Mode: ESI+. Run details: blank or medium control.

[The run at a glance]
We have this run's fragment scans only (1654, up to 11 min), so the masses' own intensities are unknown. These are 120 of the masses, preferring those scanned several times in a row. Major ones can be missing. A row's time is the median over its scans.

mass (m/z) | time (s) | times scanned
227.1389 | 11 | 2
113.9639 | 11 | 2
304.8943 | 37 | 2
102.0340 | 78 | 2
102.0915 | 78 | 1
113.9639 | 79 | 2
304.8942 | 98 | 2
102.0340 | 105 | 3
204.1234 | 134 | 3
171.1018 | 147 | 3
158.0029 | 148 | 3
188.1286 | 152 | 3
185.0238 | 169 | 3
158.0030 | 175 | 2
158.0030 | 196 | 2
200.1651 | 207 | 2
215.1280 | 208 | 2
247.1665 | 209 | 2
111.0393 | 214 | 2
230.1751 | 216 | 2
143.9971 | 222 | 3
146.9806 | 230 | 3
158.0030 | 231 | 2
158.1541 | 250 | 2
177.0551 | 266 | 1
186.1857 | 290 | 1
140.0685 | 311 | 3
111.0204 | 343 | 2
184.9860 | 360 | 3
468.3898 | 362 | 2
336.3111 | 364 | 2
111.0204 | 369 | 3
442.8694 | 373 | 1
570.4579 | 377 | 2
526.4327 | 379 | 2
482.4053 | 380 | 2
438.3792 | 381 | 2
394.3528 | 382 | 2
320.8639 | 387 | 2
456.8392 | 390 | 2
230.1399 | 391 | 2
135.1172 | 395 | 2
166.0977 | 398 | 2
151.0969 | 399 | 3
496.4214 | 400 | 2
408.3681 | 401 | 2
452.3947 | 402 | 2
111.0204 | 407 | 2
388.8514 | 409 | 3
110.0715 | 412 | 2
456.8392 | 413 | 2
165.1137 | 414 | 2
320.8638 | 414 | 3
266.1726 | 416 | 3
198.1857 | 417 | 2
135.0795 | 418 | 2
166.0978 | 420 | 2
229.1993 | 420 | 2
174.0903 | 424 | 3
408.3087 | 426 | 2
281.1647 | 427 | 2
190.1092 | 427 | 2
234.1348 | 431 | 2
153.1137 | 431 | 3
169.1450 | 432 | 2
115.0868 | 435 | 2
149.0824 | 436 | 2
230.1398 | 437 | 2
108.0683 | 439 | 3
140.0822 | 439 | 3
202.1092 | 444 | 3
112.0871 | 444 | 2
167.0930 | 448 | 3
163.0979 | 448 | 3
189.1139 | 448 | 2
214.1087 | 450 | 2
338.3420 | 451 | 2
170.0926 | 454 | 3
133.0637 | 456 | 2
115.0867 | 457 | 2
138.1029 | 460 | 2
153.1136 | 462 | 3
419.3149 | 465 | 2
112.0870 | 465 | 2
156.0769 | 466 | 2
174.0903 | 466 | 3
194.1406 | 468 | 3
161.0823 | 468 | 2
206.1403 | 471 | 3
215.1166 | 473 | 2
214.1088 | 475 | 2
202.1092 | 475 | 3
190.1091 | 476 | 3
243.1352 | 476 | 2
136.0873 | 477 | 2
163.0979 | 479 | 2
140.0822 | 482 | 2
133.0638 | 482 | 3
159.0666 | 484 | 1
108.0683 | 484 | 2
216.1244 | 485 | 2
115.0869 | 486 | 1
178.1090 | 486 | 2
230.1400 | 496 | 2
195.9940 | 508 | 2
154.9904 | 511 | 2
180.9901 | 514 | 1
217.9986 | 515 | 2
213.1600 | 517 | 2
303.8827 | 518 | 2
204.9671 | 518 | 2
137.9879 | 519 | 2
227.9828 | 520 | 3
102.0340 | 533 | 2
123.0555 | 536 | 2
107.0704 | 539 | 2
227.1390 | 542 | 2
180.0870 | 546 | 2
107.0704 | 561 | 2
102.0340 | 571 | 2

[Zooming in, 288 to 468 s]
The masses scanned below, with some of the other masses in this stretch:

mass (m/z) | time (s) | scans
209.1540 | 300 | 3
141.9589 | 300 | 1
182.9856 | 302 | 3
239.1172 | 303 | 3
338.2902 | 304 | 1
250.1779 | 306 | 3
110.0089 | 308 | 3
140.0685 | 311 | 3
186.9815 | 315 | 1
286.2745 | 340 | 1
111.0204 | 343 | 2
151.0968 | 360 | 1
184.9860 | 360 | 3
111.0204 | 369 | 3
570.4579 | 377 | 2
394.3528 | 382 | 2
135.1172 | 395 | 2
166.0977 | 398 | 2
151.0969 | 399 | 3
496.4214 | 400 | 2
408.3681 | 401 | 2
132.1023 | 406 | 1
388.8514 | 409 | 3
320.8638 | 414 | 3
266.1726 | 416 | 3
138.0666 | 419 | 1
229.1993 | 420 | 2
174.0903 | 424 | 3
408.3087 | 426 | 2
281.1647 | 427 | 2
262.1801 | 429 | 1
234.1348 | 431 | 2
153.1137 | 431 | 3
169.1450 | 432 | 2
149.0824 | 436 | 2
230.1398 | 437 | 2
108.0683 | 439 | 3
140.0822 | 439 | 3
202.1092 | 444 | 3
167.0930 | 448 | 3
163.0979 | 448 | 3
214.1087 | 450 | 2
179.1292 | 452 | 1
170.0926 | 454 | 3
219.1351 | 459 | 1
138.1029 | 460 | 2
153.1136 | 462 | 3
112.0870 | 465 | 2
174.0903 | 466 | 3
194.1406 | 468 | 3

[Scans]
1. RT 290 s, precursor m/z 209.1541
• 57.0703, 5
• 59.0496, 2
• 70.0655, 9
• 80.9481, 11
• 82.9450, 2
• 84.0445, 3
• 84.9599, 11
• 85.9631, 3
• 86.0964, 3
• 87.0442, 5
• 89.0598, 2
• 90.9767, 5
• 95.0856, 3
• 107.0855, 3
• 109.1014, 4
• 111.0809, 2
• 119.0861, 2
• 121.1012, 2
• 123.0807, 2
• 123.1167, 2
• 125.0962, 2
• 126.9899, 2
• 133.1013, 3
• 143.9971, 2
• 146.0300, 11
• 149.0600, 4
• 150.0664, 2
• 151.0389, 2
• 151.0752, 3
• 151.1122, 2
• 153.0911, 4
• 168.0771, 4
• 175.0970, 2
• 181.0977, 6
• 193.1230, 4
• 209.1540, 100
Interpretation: Mass differences fit C4H8 to 153.0911. By mass alone: 133.1013 C10H13+, 109.1014 C8H13+, 107.0855 C8H11+, 87.0442 C4H7O2+, 57.0703 C4H9+.

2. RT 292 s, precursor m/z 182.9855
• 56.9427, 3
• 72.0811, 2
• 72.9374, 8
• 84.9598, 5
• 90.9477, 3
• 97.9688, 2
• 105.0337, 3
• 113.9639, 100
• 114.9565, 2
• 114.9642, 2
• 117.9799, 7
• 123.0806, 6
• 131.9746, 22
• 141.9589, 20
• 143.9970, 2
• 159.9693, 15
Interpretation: Likely inorganic or metal-containing ion.

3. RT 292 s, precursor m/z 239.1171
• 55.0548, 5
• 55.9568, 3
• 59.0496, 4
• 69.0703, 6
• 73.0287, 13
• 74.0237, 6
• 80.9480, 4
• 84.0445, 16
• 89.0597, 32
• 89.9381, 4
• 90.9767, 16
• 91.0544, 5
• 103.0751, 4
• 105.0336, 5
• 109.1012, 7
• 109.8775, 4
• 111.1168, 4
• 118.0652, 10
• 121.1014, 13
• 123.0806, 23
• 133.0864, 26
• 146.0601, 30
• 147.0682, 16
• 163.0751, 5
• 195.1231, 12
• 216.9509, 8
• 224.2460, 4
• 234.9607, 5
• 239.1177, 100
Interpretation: Best ion formula, uncertain: C15H15N2O+. This scan alone may not settle the call.

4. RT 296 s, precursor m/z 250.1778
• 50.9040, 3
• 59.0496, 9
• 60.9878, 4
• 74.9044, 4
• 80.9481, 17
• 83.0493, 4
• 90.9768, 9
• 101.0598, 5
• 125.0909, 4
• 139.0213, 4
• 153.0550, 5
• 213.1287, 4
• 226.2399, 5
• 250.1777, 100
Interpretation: The ion is C13H25NNaO2+. This ion alone may not settle the call.

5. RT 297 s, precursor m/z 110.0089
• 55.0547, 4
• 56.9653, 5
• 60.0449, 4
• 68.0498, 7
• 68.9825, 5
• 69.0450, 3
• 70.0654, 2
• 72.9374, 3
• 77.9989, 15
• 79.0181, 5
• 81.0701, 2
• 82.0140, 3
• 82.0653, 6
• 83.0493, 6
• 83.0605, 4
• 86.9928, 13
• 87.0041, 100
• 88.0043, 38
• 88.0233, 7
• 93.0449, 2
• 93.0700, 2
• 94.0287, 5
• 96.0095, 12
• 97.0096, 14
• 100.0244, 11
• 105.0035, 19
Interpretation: Probably not a sample metabolite as such: magnesium adduct ion, MgC3H4NO2+.

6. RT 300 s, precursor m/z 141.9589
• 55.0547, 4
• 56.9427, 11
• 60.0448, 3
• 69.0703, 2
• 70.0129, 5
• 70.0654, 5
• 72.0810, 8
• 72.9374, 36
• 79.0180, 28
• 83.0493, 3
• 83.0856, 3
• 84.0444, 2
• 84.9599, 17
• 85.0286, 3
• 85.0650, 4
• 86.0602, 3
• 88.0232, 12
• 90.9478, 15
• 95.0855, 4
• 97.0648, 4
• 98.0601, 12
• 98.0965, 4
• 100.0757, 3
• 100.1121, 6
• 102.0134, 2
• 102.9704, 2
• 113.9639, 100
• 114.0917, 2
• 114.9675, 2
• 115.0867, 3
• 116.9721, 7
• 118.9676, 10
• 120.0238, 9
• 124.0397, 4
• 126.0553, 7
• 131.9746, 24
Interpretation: Likely inorganic or metal-containing ion.

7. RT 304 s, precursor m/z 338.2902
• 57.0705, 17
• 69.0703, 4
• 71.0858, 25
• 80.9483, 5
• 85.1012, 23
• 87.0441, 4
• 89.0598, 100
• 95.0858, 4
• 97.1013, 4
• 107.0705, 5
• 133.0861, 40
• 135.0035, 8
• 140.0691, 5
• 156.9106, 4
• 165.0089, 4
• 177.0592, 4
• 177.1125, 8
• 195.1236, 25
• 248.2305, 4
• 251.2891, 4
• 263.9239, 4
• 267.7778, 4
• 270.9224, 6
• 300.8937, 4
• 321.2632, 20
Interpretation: Ion C17H40NO5+, likely [M+NH4]+ of C17H36O5; structure open. Class: Organooxygen compounds.
Possible structures for C17H36O5 [M+NH4]+ (probability): 29% 2-[2-[2-(2-nonoxyethoxy)ethoxy]ethoxy]ethanol, CCCCCCCCCOCCOCCOCCOCCO | 18% 2-[2-[2-[2-(7-methyloctoxy)ethoxy]ethoxy]ethoxy]ethanol, CC(C)CCCCCCOCCOCCOCCOCCO | 9% 2-[2-[2-[2-(6-methyloctoxy)ethoxy]ethoxy]ethoxy]ethanol, CCC(C)CCCCCOCCOCCOCCOCCO | 44% something else

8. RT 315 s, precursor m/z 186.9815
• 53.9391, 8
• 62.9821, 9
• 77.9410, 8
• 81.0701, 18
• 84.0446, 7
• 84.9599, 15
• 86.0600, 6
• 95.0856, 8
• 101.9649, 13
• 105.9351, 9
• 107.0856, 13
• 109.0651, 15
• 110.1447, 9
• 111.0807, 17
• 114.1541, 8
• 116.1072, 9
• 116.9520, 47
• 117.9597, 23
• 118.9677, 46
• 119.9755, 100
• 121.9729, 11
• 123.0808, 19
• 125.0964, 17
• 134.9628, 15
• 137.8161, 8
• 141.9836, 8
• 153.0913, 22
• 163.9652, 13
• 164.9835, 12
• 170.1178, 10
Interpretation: Likely inorganic or metal-containing ion. This scan alone may not settle the call.

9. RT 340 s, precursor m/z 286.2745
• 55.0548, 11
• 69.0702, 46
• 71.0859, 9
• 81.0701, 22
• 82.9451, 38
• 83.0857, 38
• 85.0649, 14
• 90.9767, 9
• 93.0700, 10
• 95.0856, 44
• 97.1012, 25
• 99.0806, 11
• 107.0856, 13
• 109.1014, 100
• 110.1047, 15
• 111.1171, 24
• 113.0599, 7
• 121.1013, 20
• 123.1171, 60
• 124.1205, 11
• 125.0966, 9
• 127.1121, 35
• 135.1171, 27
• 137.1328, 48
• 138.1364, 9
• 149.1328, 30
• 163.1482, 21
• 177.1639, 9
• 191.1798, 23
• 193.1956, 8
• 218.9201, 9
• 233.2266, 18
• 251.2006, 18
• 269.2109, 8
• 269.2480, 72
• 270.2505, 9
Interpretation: Ion C17H36NO2+, likely [M+NH4]+ of C17H32O2; structure open.

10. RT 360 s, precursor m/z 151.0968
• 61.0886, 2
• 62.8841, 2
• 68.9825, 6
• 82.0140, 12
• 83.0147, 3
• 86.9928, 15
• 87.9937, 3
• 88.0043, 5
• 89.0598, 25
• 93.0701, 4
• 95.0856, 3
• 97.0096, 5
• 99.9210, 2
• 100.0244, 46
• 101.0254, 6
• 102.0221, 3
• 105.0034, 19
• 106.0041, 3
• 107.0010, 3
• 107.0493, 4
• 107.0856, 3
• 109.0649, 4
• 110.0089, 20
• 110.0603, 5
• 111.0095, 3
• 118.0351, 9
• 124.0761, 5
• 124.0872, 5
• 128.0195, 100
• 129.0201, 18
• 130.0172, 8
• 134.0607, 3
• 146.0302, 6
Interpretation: The ion is C6H15O4+. Some main peaks are unassigned, so the spectrum may be mixed.

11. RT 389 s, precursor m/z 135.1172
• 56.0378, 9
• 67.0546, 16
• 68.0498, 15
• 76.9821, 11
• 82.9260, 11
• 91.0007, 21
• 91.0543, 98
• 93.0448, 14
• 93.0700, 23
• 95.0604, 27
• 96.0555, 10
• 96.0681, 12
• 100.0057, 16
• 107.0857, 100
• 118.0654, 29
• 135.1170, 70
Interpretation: The ion is C10H15+.
Possible structures for C10H16O [M+H-H2O]+ (probability): 26% Carveol, C=C(C)C1CC=C(C)C(O)C1 | 4% Pinocarveol, C=C1C(O)CC2CC1C2(C)C | 3% C=C(C)C1CCC(C)=CC1O | 3% Myrtenol, CC1(C)C2CC=C(CO)C1C2 | 64% something else

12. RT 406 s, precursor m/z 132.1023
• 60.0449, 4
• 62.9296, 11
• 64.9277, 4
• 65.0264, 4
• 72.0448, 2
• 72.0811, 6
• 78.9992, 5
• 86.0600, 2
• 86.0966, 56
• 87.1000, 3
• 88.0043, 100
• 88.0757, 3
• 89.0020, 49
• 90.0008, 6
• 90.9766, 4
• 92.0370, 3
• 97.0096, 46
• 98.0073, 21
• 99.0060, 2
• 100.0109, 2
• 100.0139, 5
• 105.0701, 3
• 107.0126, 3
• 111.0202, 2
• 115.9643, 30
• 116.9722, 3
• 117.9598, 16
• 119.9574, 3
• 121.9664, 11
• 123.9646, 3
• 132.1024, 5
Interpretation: The ion is C6H14NO2+. Some main peaks are unassigned, so the spectrum may be mixed.

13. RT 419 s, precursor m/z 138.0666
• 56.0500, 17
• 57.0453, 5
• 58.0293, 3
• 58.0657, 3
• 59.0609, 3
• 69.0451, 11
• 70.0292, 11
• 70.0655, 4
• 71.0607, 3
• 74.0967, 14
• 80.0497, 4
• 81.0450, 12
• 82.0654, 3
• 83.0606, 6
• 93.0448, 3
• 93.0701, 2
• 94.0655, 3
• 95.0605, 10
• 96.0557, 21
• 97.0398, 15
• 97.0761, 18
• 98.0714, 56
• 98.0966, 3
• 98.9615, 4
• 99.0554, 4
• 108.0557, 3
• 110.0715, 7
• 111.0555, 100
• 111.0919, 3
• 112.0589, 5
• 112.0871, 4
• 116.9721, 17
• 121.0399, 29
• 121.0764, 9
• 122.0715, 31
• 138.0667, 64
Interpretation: The ion is C6H8N3O+.

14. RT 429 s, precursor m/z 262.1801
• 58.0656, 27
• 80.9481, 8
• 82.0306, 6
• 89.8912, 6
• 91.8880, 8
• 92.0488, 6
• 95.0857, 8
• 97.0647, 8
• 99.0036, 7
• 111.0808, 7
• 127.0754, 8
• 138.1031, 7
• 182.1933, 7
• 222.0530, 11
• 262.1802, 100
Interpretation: The ion is C16H24NO2+.

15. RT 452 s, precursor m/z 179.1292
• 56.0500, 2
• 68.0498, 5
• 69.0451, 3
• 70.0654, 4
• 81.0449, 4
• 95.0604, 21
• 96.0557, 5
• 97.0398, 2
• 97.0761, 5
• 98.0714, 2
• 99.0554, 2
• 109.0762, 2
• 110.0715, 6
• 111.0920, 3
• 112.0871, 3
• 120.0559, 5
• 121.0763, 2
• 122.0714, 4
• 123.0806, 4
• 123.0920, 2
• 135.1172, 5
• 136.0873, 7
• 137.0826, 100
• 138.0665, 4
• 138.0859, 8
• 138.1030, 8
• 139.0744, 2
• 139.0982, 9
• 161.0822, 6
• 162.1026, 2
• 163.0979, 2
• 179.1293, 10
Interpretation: The ion is C9H15N4+.

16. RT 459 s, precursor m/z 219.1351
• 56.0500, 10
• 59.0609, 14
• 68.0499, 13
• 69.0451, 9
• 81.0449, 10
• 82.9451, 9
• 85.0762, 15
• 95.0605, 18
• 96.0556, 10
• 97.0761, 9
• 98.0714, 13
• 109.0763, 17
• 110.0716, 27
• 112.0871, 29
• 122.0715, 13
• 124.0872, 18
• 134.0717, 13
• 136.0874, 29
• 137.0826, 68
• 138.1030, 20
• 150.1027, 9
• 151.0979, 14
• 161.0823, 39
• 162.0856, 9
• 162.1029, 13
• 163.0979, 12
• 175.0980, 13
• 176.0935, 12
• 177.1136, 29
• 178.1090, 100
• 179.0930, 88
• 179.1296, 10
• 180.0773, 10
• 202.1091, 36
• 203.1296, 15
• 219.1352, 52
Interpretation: The ion is C10H15N6+.

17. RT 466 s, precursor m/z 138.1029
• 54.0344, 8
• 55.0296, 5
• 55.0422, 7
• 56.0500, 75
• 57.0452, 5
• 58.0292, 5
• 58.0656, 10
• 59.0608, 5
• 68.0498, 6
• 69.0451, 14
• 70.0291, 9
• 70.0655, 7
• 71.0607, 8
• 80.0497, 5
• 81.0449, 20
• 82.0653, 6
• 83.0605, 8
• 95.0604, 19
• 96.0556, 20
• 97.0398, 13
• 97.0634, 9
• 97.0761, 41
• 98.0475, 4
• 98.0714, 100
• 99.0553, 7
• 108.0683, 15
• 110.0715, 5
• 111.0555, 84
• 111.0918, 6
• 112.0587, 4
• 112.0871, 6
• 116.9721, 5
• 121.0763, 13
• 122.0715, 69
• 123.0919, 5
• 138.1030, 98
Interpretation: The ion is C7H12N3+.

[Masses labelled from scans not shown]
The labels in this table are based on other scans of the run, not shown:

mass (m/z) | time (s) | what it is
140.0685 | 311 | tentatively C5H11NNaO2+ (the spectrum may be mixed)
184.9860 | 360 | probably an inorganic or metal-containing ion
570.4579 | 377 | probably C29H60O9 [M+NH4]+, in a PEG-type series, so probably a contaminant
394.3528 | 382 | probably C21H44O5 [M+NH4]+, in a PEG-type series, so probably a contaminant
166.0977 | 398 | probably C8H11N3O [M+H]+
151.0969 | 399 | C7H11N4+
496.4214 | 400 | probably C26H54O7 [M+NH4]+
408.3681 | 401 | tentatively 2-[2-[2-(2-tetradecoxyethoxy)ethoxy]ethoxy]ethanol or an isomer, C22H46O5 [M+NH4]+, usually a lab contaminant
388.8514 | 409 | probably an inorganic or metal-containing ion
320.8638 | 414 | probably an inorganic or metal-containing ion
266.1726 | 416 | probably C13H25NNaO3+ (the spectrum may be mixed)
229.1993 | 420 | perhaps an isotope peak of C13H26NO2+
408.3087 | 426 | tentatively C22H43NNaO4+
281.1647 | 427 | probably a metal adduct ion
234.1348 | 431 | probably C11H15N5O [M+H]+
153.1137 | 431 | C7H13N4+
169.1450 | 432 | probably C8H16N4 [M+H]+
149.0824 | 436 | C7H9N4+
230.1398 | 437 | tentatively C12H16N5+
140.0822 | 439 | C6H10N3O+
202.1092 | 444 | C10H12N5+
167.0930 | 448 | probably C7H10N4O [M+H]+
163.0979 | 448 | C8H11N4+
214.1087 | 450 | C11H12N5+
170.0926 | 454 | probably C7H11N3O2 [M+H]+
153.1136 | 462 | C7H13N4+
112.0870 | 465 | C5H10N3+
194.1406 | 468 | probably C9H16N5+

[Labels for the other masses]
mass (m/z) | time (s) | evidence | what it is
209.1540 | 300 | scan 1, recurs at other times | no label (perhaps background, or a peak's tail)
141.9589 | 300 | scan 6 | probably an inorganic or metal-containing ion
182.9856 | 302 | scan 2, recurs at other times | probably an inorganic or metal-containing ion (perhaps background, or a peak's tail)
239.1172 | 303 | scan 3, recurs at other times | tentatively C15H15N2O+ (perhaps background, or a peak's tail)
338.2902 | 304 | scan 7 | probably C17H36O5 [M+NH4]+
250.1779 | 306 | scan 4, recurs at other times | probably C13H25NNaO2+ (perhaps background, or a peak's tail)
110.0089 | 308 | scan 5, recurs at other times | probably a magnesium adduct ion (perhaps background, or a peak's tail)
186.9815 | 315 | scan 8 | probably an inorganic or metal-containing ion
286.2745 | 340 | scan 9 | probably C17H32O2 [M+NH4]+
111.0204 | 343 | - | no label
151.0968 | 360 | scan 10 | probably C6H15O4+ (the spectrum may be mixed)
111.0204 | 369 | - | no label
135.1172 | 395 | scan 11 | C10H15+
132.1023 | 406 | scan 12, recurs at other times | probably C6H14NO2+ (the spectrum may be mixed) (perhaps background, or a peak's tail)
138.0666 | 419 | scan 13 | C6H8N3O+
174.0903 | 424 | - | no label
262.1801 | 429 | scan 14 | C16H24NO2+
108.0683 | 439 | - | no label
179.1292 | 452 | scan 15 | C9H15N4+
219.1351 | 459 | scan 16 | C10H15N6+
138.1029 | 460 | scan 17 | C7H12N3+
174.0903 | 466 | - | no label